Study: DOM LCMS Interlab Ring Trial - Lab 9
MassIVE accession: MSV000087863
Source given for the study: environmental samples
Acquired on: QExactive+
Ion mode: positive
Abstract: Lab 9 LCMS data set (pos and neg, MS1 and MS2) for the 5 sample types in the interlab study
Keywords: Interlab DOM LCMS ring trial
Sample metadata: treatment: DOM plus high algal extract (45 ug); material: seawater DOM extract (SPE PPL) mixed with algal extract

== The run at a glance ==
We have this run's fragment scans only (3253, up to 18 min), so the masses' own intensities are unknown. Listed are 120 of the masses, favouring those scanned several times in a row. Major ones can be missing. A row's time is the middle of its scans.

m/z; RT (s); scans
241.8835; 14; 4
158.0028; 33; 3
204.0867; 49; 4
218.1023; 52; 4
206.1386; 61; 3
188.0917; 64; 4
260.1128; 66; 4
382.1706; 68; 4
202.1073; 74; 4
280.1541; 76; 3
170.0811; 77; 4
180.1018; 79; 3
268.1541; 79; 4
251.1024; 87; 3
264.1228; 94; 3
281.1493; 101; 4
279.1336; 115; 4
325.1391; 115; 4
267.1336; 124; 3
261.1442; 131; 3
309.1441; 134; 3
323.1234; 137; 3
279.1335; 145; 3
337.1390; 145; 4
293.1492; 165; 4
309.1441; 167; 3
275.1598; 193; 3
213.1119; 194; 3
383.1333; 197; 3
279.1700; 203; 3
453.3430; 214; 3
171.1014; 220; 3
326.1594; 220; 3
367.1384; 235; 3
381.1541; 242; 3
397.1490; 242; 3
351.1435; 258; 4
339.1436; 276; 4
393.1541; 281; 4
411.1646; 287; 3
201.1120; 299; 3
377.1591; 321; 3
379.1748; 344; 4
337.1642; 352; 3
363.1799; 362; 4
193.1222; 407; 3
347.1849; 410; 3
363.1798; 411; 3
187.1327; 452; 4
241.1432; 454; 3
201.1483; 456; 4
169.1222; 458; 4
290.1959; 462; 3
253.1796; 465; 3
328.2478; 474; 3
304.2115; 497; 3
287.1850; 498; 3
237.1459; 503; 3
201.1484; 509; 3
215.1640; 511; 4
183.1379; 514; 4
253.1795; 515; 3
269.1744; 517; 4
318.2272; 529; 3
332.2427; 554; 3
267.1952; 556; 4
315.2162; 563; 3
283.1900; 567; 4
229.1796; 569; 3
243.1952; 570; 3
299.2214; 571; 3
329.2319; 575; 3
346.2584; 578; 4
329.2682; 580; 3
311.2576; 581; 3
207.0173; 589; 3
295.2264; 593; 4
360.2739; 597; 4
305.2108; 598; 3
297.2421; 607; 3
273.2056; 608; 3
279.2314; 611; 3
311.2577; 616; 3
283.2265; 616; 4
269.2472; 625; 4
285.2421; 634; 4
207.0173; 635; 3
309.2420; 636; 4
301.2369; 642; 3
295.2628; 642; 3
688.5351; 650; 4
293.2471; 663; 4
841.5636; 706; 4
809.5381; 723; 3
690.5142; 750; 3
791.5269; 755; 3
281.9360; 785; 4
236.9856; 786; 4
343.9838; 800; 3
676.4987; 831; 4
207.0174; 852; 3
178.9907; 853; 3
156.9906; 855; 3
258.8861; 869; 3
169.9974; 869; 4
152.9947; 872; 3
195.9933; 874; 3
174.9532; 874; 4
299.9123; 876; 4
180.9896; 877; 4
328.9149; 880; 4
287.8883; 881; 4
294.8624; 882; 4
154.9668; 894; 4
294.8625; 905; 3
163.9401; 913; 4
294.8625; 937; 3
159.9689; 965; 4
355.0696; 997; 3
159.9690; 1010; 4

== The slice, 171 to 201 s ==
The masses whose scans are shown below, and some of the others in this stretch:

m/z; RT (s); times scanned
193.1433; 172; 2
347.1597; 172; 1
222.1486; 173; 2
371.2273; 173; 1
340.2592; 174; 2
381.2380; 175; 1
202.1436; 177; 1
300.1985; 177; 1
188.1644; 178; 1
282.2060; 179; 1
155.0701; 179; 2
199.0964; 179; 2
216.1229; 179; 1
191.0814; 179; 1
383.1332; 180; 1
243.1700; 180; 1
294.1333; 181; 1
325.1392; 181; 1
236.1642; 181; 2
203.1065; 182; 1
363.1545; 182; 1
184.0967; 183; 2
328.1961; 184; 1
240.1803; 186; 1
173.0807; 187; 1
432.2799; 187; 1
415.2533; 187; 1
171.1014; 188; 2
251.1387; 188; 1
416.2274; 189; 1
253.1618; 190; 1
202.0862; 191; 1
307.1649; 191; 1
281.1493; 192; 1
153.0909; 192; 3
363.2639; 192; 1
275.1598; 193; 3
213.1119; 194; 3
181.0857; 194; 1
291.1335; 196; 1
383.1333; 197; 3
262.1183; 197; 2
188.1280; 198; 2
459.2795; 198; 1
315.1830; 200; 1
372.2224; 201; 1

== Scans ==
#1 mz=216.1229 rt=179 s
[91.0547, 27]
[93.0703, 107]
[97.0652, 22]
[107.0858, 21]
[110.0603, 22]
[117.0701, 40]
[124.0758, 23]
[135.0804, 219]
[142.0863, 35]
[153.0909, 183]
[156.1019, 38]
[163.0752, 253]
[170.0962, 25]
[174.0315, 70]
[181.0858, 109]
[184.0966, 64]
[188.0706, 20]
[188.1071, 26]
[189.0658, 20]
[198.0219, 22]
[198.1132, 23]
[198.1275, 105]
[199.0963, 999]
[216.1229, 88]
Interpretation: Composition C10H18NO4+; not identified further.
Assigned peaks: 93.0703 C7H9+ | 117.0701 C9H9+ | 135.0804 C9H11O+ | 153.0909 C9H13O2+ (loss of CH5NO2) | 163.0752 C10H11O2+ (loss of 2 H2O + NH3) | 181.0858 C10H13O3+ (loss of H2O + NH3) | 184.0966 C9H14NO3+ (loss of CH4O) | 199.0963 C10H15O4+ (loss of NH3) | 216.1229 C10H18NO4+ precursor

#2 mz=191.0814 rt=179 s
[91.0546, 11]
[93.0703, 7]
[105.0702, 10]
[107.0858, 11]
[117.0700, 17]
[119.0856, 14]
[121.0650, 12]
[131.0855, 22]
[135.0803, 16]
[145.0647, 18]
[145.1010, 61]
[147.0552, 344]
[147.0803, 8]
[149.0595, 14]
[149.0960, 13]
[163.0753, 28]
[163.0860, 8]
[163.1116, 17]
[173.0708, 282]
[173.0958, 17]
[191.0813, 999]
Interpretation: Ion C10H11N2O2+, likely [M+H]+ of C10H10N2O2; structure open.
Assigned peaks: 117.0700 C9H9+ (loss of CH2N2O2) | 119.0856 C9H11+ (loss of CN2O2) | 135.0803 C9H11O+ (loss of CN2O) | 147.0552 C8H7N2O+ (loss of C2H4O) | 173.0708 C10H9N2O+ (loss of H2O) | 191.0813 C10H11N2O2+ precursor
Chance of each structure for C10H10N2O2 [M+H]+: 3-(2-Hydroxyethyl)quinazolin-4(3H)-one, O=c1c2ccccc2ncn1CCO 0.10 | 2-[(1S)-1-hydroxyethyl]-1H-quinazolin-4-one, CC(O)c1nc(O)c2ccccc2n1 0.05 | something else 0.85

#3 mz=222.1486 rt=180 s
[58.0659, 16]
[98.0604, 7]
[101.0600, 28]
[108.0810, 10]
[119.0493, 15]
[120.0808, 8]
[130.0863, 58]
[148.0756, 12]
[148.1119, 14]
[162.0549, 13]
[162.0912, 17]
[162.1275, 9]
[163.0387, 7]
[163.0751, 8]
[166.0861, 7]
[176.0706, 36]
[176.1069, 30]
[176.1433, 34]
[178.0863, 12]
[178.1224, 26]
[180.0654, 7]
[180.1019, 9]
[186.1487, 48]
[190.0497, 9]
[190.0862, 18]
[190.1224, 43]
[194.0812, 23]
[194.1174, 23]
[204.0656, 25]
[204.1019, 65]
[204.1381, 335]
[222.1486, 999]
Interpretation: Composition C13H20NO2+; not identified further.
Assigned peaks: 58.0659 C3H8N+ | 101.0600 C5H9O2+ | 119.0493 C8H7O+ | 130.0863 C6H12NO2+ (loss of C7H8) | 148.1119 C10H14N+ (loss of C3H6O2) | 162.0912 C10H12NO+ (loss of C3H8O) | 176.1069 C11H14NO+ (loss of C2H6O) | 176.1433 C12H18N+ (loss of CH2O2) | 178.1224 C11H16NO+ (loss of C2H4O) | 190.1224 C12H16NO+ (loss of CH4O) | 194.1174 C11H16NO2+ (loss of C2H4) | 204.1381 C13H18NO+ (loss of H2O) | 222.1486 C13H20NO2+ precursor

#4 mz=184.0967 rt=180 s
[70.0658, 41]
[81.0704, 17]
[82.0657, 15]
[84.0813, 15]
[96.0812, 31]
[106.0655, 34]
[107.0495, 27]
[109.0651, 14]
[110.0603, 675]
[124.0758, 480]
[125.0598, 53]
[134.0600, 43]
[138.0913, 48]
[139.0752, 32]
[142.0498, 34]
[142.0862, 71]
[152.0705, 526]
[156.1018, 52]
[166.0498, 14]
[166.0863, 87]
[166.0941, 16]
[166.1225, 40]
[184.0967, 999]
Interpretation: Ion C9H14NO3+, likely [M+H]+ of C9H13NO3; structure open.
Assigned peaks: 70.0658 C4H8N+ | 96.0812 C6H10N+ (loss of C3H4O3) | 106.0655 C7H8N+ (loss of C2H6O3) | 110.0603 C6H8NO+ (loss of C3H6O2) | 124.0758 C7H10NO+ (loss of C2H4O2) | 125.0598 C7H9O2+ (loss of C2H5NO) | 134.0600 C8H8NO+ | 138.0913 C8H12NO+ (loss of CH2O2) | 139.0752 C8H11O2+ (loss of CH3NO) | 142.0498 C6H8NO3+ (loss of C3H6) | 142.0862 C7H12NO2+ (loss of C2H2O) | 152.0705 C8H10NO2+ (loss of CH4O) | 156.1018 C8H14NO2+ (loss of CO) | 166.0863 C9H12NO2+ (loss of H2O) | 184.0967 C9H14NO3+ precursor

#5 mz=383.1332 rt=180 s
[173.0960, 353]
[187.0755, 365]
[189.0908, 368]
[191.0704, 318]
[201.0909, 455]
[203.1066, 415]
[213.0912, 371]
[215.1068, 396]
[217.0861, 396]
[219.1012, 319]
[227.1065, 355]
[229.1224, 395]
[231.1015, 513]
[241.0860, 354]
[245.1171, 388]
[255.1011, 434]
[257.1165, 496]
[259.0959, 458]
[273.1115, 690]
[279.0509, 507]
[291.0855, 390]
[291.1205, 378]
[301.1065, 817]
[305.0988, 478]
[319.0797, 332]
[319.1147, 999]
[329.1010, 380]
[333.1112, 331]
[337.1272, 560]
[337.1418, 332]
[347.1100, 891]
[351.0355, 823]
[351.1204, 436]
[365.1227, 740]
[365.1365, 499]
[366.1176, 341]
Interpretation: Ion C18H23O9+, likely [M+H]+ of C18H22O9; structure open.

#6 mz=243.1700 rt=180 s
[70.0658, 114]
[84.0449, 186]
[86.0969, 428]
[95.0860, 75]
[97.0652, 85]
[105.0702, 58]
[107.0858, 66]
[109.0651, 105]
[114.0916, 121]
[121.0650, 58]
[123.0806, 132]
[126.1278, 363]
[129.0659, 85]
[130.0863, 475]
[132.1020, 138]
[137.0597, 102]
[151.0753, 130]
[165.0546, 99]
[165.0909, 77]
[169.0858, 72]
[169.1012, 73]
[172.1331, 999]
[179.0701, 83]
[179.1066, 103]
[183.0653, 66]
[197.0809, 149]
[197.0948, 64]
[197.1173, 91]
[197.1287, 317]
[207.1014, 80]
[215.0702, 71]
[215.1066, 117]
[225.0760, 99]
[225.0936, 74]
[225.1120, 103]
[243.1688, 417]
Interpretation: Tentative composition C12H23N2O3+. Class: Carboxylic acids and derivatives.
Assigned peaks: 70.0658 C4H8N+ | 84.0449 C4H6NO+ | 86.0969 C5H12N+ | 95.0860 C7H11+ | 97.0652 C6H9O+ | 105.0702 C8H9+ | 107.0858 C8H11+ | 109.0651 C7H9O+ | 114.0916 C6H12NO+ | 121.0650 C8H9O+ | 123.0806 C8H11O+ | 126.1278 C8H16N+ | 129.0659 C5H9N2O2+ | 130.0863 C6H12NO2+ | 132.1020 C6H14NO2+ | 151.0753 C9H11O2+ | 165.0909 C10H13O2+ | 169.0858 C9H13O3+ (loss of C3H10N2) | 172.1331 C9H18NO2+ (loss of C3H5NO) | 179.1066 C11H15O2+ | 197.1173 C11H17O3+ (loss of CH6N2) | 197.1287 C10H17N2O2+ (loss of C2H6O) | 243.1688 C12H23N2O3+ precursor

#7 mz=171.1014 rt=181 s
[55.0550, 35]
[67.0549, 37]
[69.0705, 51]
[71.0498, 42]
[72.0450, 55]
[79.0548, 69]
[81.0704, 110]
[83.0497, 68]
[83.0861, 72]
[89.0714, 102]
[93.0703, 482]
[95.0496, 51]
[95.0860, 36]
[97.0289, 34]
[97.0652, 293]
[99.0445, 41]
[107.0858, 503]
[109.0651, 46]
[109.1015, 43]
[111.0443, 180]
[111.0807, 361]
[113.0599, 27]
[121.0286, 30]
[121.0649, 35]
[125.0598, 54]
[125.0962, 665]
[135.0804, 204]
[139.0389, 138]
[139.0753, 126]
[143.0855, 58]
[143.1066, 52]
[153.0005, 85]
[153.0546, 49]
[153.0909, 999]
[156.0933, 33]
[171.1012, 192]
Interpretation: Ion C9H15O3+, likely [M+H]+ of C9H14O3; structure open.
Assigned peaks: 69.0705 C5H9+ | 71.0498 C4H7O+ | 79.0548 C6H7+ (loss of C3H8O3) | 81.0704 C6H9+ (loss of C3H6O3) | 83.0497 C5H7O+ (loss of C4H8O2) | 83.0861 C6H11+ (loss of C3H4O3) | 93.0703 C7H9+ (loss of C2H6O3) | 95.0496 C6H7O+ (loss of C3H8O2) | 97.0652 C6H9O+ (loss of C3H6O2) | 99.0445 C5H7O2+ (loss of C4H8O) | 107.0858 C8H11+ (loss of CH2O2 + H2O) | 109.0651 C7H9O+ (loss of C2H6O2) | 109.1015 C8H13+ (loss of CH2O3) | 111.0443 C6H7O2+ (loss of C3H8O) | 111.0807 C7H11O+ (loss of C2H4O2) | 125.0598 C7H9O2+ (loss of C2H6O) | 125.0962 C8H13O+ (loss of CH2O2) | 135.0804 C9H11O+ (loss of 2 H2O) | 139.0753 C8H11O2+ (loss of CH4O) | 143.1066 C8H15O2+ (loss of CO) | 153.0909 C9H13O2+ (loss of H2O) | 171.1012 C9H15O3+ precursor

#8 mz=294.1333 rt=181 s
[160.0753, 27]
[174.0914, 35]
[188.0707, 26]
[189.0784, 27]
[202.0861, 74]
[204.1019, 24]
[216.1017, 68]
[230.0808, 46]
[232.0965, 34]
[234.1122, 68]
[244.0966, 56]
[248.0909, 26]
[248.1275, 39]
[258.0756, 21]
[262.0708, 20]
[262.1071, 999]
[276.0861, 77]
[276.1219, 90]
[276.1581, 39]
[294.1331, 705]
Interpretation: Ion C15H20NO5+, likely [M+H]+ of C15H19NO5; structure open.
Assigned peaks: 202.0861 C12H12NO2+ (loss of C3H8O3) | 216.1017 C13H14NO2+ (loss of C2H6O3) | 230.0808 C13H12NO3+ | 234.1122 C13H16NO3+ (loss of C2H4O2) | 244.0966 C14H14NO3+ | 262.1071 C14H16NO4+ (loss of CH4O) | 294.1331 C15H20NO5+ precursor

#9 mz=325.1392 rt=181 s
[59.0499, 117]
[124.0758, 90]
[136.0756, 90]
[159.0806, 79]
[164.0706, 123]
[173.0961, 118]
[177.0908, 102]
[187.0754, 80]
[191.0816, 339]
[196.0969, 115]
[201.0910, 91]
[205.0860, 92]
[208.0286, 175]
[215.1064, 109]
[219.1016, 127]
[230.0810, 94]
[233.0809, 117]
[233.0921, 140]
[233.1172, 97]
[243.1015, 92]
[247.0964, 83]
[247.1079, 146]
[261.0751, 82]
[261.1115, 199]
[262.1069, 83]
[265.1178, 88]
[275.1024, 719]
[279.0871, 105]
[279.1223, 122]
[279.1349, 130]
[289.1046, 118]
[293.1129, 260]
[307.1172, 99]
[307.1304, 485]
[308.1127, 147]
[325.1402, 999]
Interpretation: Composition C15H21N2O6+; not identified further.
Assigned peaks: 59.0499 C3H7O+ | 124.0758 C7H10NO+ | 136.0756 C8H10NO+ | 159.0806 C11H11O+ | 164.0706 C9H10NO2+ | 173.0961 C12H13O+ | 177.0908 C11H13O2+ | 187.0754 C12H11O2+ | 191.0816 C10H11N2O2+ | 196.0969 C10H14NO3+ | 201.0910 C13H13O2+ | 205.0860 C12H13O3+ | 215.1064 C14H15O2+ | 219.1016 C13H15O3+ | 230.0810 C13H12NO3+ | 233.0809 C13H13O4+ (loss of C2H8N2O2) | 233.0921 C12H13N2O3+ (loss of C3H8O3) | 233.1172 C14H17O3+ (loss of CH4N2O3) | 247.0964 C14H15O4+ (loss of CH6N2O2) | 247.1079 C13H15N2O3+ (loss of C2H6O3) | 275.1024 C14H15N2O4+ | 279.0871 C14H15O6+ (loss of CH6N2) | 279.1349 C14H19N2O4+ (loss of CH2O2) | 307.1304 C15H19N2O5+ (loss of H2O) | 308.1127 C15H18NO6+ (loss of NH3) | 325.1402 C15H21N2O6+ precursor

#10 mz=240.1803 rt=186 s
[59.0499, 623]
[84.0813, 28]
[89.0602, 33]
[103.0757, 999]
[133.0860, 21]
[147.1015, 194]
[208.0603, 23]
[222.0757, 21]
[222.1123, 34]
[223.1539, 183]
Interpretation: C10H22O5, seen as [M+NH4]+; assigned to Tetraglyme, COCCOCCOCCOCCOC.
Assigned peaks: 59.0499 C3H7O+ | 103.0757 C5H11O2+ (piece *CCOCCOC) | 147.1015 C7H15O3+ (piece *CCOCCOCCOC) | 223.1539 C10H23O5+ (loss of NH3)
Chance of each structure for C10H22O5 [M+NH4]+: Tetraglyme, COCCOCCOCCOCCOC 0.91 | something else 0.09

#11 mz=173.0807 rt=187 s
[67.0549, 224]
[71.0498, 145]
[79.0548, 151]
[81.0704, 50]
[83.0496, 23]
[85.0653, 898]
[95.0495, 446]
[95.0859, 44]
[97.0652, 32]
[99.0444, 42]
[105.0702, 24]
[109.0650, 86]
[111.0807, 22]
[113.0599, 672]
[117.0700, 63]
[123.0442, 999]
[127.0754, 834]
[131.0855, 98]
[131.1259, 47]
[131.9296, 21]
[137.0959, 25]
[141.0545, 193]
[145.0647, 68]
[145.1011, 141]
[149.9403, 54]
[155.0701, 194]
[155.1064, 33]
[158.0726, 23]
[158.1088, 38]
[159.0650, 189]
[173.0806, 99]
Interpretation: Composition C8H13O4+; not identified further.
Assigned peaks: 67.0549 C5H7+ | 71.0498 C4H7O+ | 79.0548 C6H7+ (loss of C2H6O4) | 81.0704 C6H9+ (loss of C2H4O4) | 85.0653 C5H9O+ (loss of C3H4O3) | 95.0495 C6H7O+ (loss of C2H6O3) | 95.0859 C7H11+ (loss of CH2O4) | 99.0444 C5H7O2+ (loss of C3H6O2) | 109.0650 C7H9O+ (loss of CH2O2 + H2O) | 113.0599 C6H9O2+ (loss of C2H4O2) | 123.0442 C7H7O2+ | 127.0754 C7H11O2+ (loss of CH2O2) | 141.0545 C7H9O3+ (loss of CH4O) | 155.0701 C8H11O3+ (loss of H2O) | 159.0650 C7H11O4+ (loss of CH2) | 173.0806 C8H13O4+ precursor

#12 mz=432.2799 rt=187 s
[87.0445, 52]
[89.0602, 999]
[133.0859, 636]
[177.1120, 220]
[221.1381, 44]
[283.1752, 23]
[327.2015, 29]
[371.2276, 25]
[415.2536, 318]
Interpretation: [M+NH4]+ of C18H38O10, probably Nonaethylene glycol, OCCOCCOCCOCCOCCOCCOCCOCCOCCO. Class: Organooxygen compounds.
Assigned peaks: 87.0445 C4H7O2+ | 89.0602 C4H9O2+ (piece *CCOCCO) | 133.0859 C6H13O3+ (piece *CCOCCOCCO) | 177.1120 C8H17O4+ (piece *CCOCCOCCOCCO) | 221.1381 C10H21O5+ (piece *CCOCCOCCOCCOCCO) | 415.2536 C18H39O10+ (loss of NH3)
Chance of each structure for C18H38O10 [M+NH4]+: Nonaethylene glycol, OCCOCCOCCOCCOCCOCCOCCOCCOCCO 0.88 | something else 0.12

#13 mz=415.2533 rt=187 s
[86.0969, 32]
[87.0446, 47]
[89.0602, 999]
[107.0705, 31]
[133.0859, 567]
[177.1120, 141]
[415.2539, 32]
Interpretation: Elutes with scan 12, and together they fit one molecule, C18H38O10, as [M+NH4]+ there and [M+H]+ here. C18H38O10, [M+H]+: Nonaethylene glycol or an isomer (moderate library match). C(COCCOCCOCCOCCOCCOCCO)OCCOCCO.
Assigned peaks: 87.0446 C4H7O2+ | 89.0602 C4H9O2+ | 107.0705 C4H11O3+ | 133.0859 C6H13O3+ | 177.1120 C8H17O4+ | 415.2539 C18H39O10+ precursor

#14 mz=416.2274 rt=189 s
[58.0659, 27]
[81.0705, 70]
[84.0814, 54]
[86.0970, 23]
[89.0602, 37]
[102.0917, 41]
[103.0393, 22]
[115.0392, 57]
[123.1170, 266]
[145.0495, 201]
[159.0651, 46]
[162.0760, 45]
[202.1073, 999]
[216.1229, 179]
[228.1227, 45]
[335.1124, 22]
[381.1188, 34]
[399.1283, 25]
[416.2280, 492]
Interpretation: Ion C20H34NO8+, likely [M+H]+ of C20H33NO8; structure open.
Assigned peaks: 81.0705 C6H9+ | 84.0814 C5H10N+ | 102.0917 C5H12NO+ | 115.0392 C5H7O3+ | 123.1170 C9H15+ | 145.0495 C6H9O4+ | 159.0651 C7H11O4+ | 162.0760 C6H12NO4+ | 202.1073 C9H16NO4+ | 216.1229 C10H18NO4+ | 228.1227 C11H18NO4+ | 416.2280 C20H34NO8+ precursor
Chance of each structure for C20H33NO8 [M+H]+: COC(=O)CCC(=O)OC1CC(C)(C)N(CCOC(=O)CCC(=O)O)C(C)(C)C1 (in silico) 0.21 | something else 0.79

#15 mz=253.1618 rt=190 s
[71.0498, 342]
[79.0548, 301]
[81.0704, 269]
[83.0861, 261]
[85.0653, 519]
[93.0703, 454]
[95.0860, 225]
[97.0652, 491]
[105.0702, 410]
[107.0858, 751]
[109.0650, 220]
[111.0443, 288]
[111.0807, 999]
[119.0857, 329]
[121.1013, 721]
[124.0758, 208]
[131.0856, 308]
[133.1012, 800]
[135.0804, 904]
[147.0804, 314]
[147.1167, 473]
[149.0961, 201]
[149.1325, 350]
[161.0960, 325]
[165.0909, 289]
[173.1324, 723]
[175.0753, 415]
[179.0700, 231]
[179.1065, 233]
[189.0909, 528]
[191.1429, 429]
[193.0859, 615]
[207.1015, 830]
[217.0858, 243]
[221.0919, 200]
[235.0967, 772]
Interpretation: Small ions: 149.1325 C11H17+, 149.0961 C10H13O+, 147.1167 C11H15+, 135.0804 C9H11O+, 133.1012 C10H13+, 121.1013 C9H13+, 119.0857 C9H11+, 111.0807 C7H11O+, 109.0650 C7H9O+, 107.0858 C8H11+, 105.0702 C8H9+, 97.0652 C6H9O+, 95.0860 C7H11+, 93.0703 C7H9+, 85.0653 C5H9O+, 83.0861 C6H11+, 81.0704 C6H9+, 79.0548 C6H7+, 71.0498 C4H7O+.

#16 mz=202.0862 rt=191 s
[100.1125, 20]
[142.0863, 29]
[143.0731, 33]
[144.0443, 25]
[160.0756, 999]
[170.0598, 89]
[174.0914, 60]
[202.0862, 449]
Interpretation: Composition C12H12NO2+; not identified further.
Assigned peaks: 160.0756 C10H10NO+ (loss of C2H2O) | 170.0598 C11H8NO+ (loss of CH4O) | 174.0914 C11H12NO+ (loss of CO) | 202.0862 C12H12NO2+ precursor

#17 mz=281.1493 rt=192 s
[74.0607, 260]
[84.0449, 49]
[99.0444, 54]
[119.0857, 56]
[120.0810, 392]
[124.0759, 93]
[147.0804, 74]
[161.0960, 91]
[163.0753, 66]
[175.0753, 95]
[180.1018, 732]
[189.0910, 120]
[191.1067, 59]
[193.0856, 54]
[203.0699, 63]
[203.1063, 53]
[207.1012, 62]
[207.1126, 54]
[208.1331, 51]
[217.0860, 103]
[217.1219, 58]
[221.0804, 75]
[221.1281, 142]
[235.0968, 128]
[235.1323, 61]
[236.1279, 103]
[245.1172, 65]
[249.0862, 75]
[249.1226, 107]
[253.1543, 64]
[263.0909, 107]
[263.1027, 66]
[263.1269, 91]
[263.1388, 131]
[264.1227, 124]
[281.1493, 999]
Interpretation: Ion C14H21N2O4+, likely [M+H]+ of C14H20N2O4; structure open.
Assigned peaks: 74.0607 C3H8NO+ | 84.0449 C4H6NO+ | 99.0444 C5H7O2+ | 119.0857 C9H11+ | 120.0810 C8H10N+ | 124.0759 C7H10NO+ | 147.0804 C10H11O+ | 161.0960 C11H13O+ | 163.0753 C10H11O2+ | 175.0753 C11H11O2+ | 180.1018 C10H14NO2+ | 189.0910 C12H13O2+ (loss of C2H8N2O2) | 191.1067 C12H15O2+ (loss of C2H6N2O2) | 193.0856 C11H13O3+ (loss of C3H8N2O) | 203.0699 C12H11O3+ | 203.1063 C13H15O2+ (loss of CH6N2O2) | 207.1012 C12H15O3+ (loss of C2H6N2O) | 207.1126 C11H15N2O2+ (loss of C3H6O2) | 208.1331 C12H18NO2+ (loss of C2H3NO2) | 217.0860 C13H13O3+ | 221.0804 C12H13O4+ (loss of C2H8N2) | 221.1281 C12H17N2O2+ (loss of C2H4O2) | 235.0968 C13H15O4+ (loss of CH6N2) | 236.1279 C13H18NO3+ (loss of CH3NO) | 253.1543 C13H21N2O3+ (loss of CO) | 263.1388 C14H19N2O3+ (loss of H2O) | 264.1227 C14H18NO4+ (loss of NH3) | 281.1493 C14H21N2O4+ precursor
Chance of each structure for C14H20N2O4 [M+H]+: COC(=O)C(Cc1ccccc1)NC(=O)C(N)C(C)O (in silico) 0.17 | something else 0.83

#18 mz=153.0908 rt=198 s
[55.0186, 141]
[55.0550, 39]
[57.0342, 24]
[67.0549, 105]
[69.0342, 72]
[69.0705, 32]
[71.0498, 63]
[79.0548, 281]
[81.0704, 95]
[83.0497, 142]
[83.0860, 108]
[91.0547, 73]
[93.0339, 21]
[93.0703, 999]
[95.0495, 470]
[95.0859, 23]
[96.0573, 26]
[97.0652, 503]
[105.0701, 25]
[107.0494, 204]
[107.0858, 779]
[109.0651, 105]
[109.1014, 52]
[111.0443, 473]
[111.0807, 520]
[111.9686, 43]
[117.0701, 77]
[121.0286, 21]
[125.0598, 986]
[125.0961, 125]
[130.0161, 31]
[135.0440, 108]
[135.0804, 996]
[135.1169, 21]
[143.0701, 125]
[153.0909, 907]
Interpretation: Composition C9H13O2+; not identified further.
Assigned peaks: 55.0186 C3H3O+ (loss of C6H10O) | 67.0549 C5H7+ (loss of C4H6O2) | 69.0342 C4H5O+ (loss of C5H8O) | 71.0498 C4H7O+ (loss of C5H6O) | 79.0548 C6H7+ (loss of C3H6O2) | 81.0704 C6H9+ (loss of C3H4O2) | 83.0497 C5H7O+ (loss of C4H6O) | 83.0860 C6H11+ (loss of C3H2O2) | 91.0547 C7H7+ (loss of C2H6O2) | 93.0703 C7H9+ (loss of C2H4O2) | 95.0495 C6H7O+ (loss of C3H6O) | 97.0652 C6H9O+ (loss of C3H4O) | 107.0494 C7H7O+ (loss of C2H6O) | 107.0858 C8H11+ (loss of CH2O2) | 109.0651 C7H9O+ (loss of C2H4O) | 109.1014 C8H13+ (loss of CO2) | 111.0443 C6H7O2+ (loss of C3H6) | 111.0807 C7H11O+ (loss of C2H2O) | 117.0701 C9H9+ (loss of 2 H2O) | 125.0598 C7H9O2+ (loss of C2H4) | 125.0961 C8H13O+ (loss of CO) | 135.0804 C9H11O+ (loss of H2O) | 153.0909 C9H13O2+ precursor

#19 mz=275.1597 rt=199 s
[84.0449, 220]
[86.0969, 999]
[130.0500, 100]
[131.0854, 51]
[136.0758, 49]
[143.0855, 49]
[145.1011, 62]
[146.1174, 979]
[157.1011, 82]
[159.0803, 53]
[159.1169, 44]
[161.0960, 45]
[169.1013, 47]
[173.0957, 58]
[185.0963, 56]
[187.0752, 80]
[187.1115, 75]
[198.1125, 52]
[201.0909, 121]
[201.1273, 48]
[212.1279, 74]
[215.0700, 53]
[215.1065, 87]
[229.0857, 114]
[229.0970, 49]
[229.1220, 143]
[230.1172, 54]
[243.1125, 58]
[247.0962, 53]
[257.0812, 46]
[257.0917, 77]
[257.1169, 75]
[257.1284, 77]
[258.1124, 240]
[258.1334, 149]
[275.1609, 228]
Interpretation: Ion C12H23N2O5+, likely [M+H]+ of C12H22N2O5; structure open. Class: Carboxylic acids and derivatives.
Assigned peaks: 84.0449 C4H6NO+ | 86.0969 C5H12N+ | 130.0500 C5H8NO3+ | 131.0854 C10H11+ | 136.0758 C8H10NO+ | 143.0855 C11H11+ | 145.1011 C11H13+ | 146.1174 C7H16NO2+ | 159.0803 C11H11O+ | 161.0960 C11H13O+ | 198.1125 C10H16NO3+ (loss of C2H7NO2) | 212.1279 C11H18NO3+ (loss of CH5NO2) | 258.1334 C12H20NO5+ (loss of NH3) | 275.1609 C12H23N2O5+ precursor

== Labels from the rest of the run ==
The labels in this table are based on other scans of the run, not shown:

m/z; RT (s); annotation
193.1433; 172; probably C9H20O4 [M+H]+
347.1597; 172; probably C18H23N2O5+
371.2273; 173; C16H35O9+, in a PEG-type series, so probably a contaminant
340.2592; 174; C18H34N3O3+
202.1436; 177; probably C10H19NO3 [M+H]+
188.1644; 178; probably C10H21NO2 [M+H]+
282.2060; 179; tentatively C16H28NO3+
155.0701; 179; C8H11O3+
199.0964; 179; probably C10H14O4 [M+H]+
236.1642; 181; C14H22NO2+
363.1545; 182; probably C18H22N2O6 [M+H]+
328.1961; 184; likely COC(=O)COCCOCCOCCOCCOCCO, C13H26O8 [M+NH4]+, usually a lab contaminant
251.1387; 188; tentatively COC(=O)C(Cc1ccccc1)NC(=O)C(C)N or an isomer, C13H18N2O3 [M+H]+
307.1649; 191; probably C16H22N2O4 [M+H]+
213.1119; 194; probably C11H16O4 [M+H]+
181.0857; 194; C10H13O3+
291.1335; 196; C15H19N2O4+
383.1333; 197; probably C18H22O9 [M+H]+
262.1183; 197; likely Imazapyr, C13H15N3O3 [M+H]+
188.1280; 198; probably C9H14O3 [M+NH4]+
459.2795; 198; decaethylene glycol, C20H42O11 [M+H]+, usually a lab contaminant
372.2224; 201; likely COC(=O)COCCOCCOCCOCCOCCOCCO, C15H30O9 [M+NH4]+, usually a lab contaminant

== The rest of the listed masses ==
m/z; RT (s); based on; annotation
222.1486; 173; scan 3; C13H20NO2+
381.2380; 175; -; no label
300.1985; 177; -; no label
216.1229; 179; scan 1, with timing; probably [M+NH4]+ of the molecule that gives 199.0964 (C10H14O4)
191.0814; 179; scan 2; probably C10H10N2O2 [M+H]+
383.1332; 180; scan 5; probably C18H22O9 [M+H]+
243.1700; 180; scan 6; tentatively C12H23N2O3+
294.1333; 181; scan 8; probably C15H19NO5 [M+H]+
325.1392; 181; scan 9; C15H21N2O6+
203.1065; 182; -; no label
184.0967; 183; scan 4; probably C9H13NO3 [M+H]+
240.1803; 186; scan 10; Tetraglyme, C10H22O5 [M+NH4]+, usually a lab contaminant
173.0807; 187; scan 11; C8H13O4+
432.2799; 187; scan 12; likely Nonaethylene glycol, C18H38O10 [M+NH4]+, usually a lab contaminant
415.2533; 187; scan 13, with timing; probably [M+H]+ of the molecule that gives 432.2799 (likely Nonaethylene glycol), usually a lab contaminant
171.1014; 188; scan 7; probably C9H14O3 [M+H]+
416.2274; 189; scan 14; probably C20H33NO8 [M+H]+
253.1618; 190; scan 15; no label
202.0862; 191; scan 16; C12H12NO2+
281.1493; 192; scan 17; probably C14H20N2O4 [M+H]+
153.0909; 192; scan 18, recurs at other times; C9H13O2+ (perhaps background, or a peak's tail)
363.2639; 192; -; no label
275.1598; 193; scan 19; probably C12H22N2O5 [M+H]+
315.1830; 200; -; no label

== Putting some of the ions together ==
- At 179 s, 2 masses probably come from one molecule, C10H14O4: 199.0964 [M+H]+ and 216.1229 [M+NH4]+.
- At 187 s, 2 masses probably come from one molecule, likely Nonaethylene glycol (C18H38O10), usually a lab contaminant: 432.2799 [M+NH4]+ and 415.2533 [M+H]+.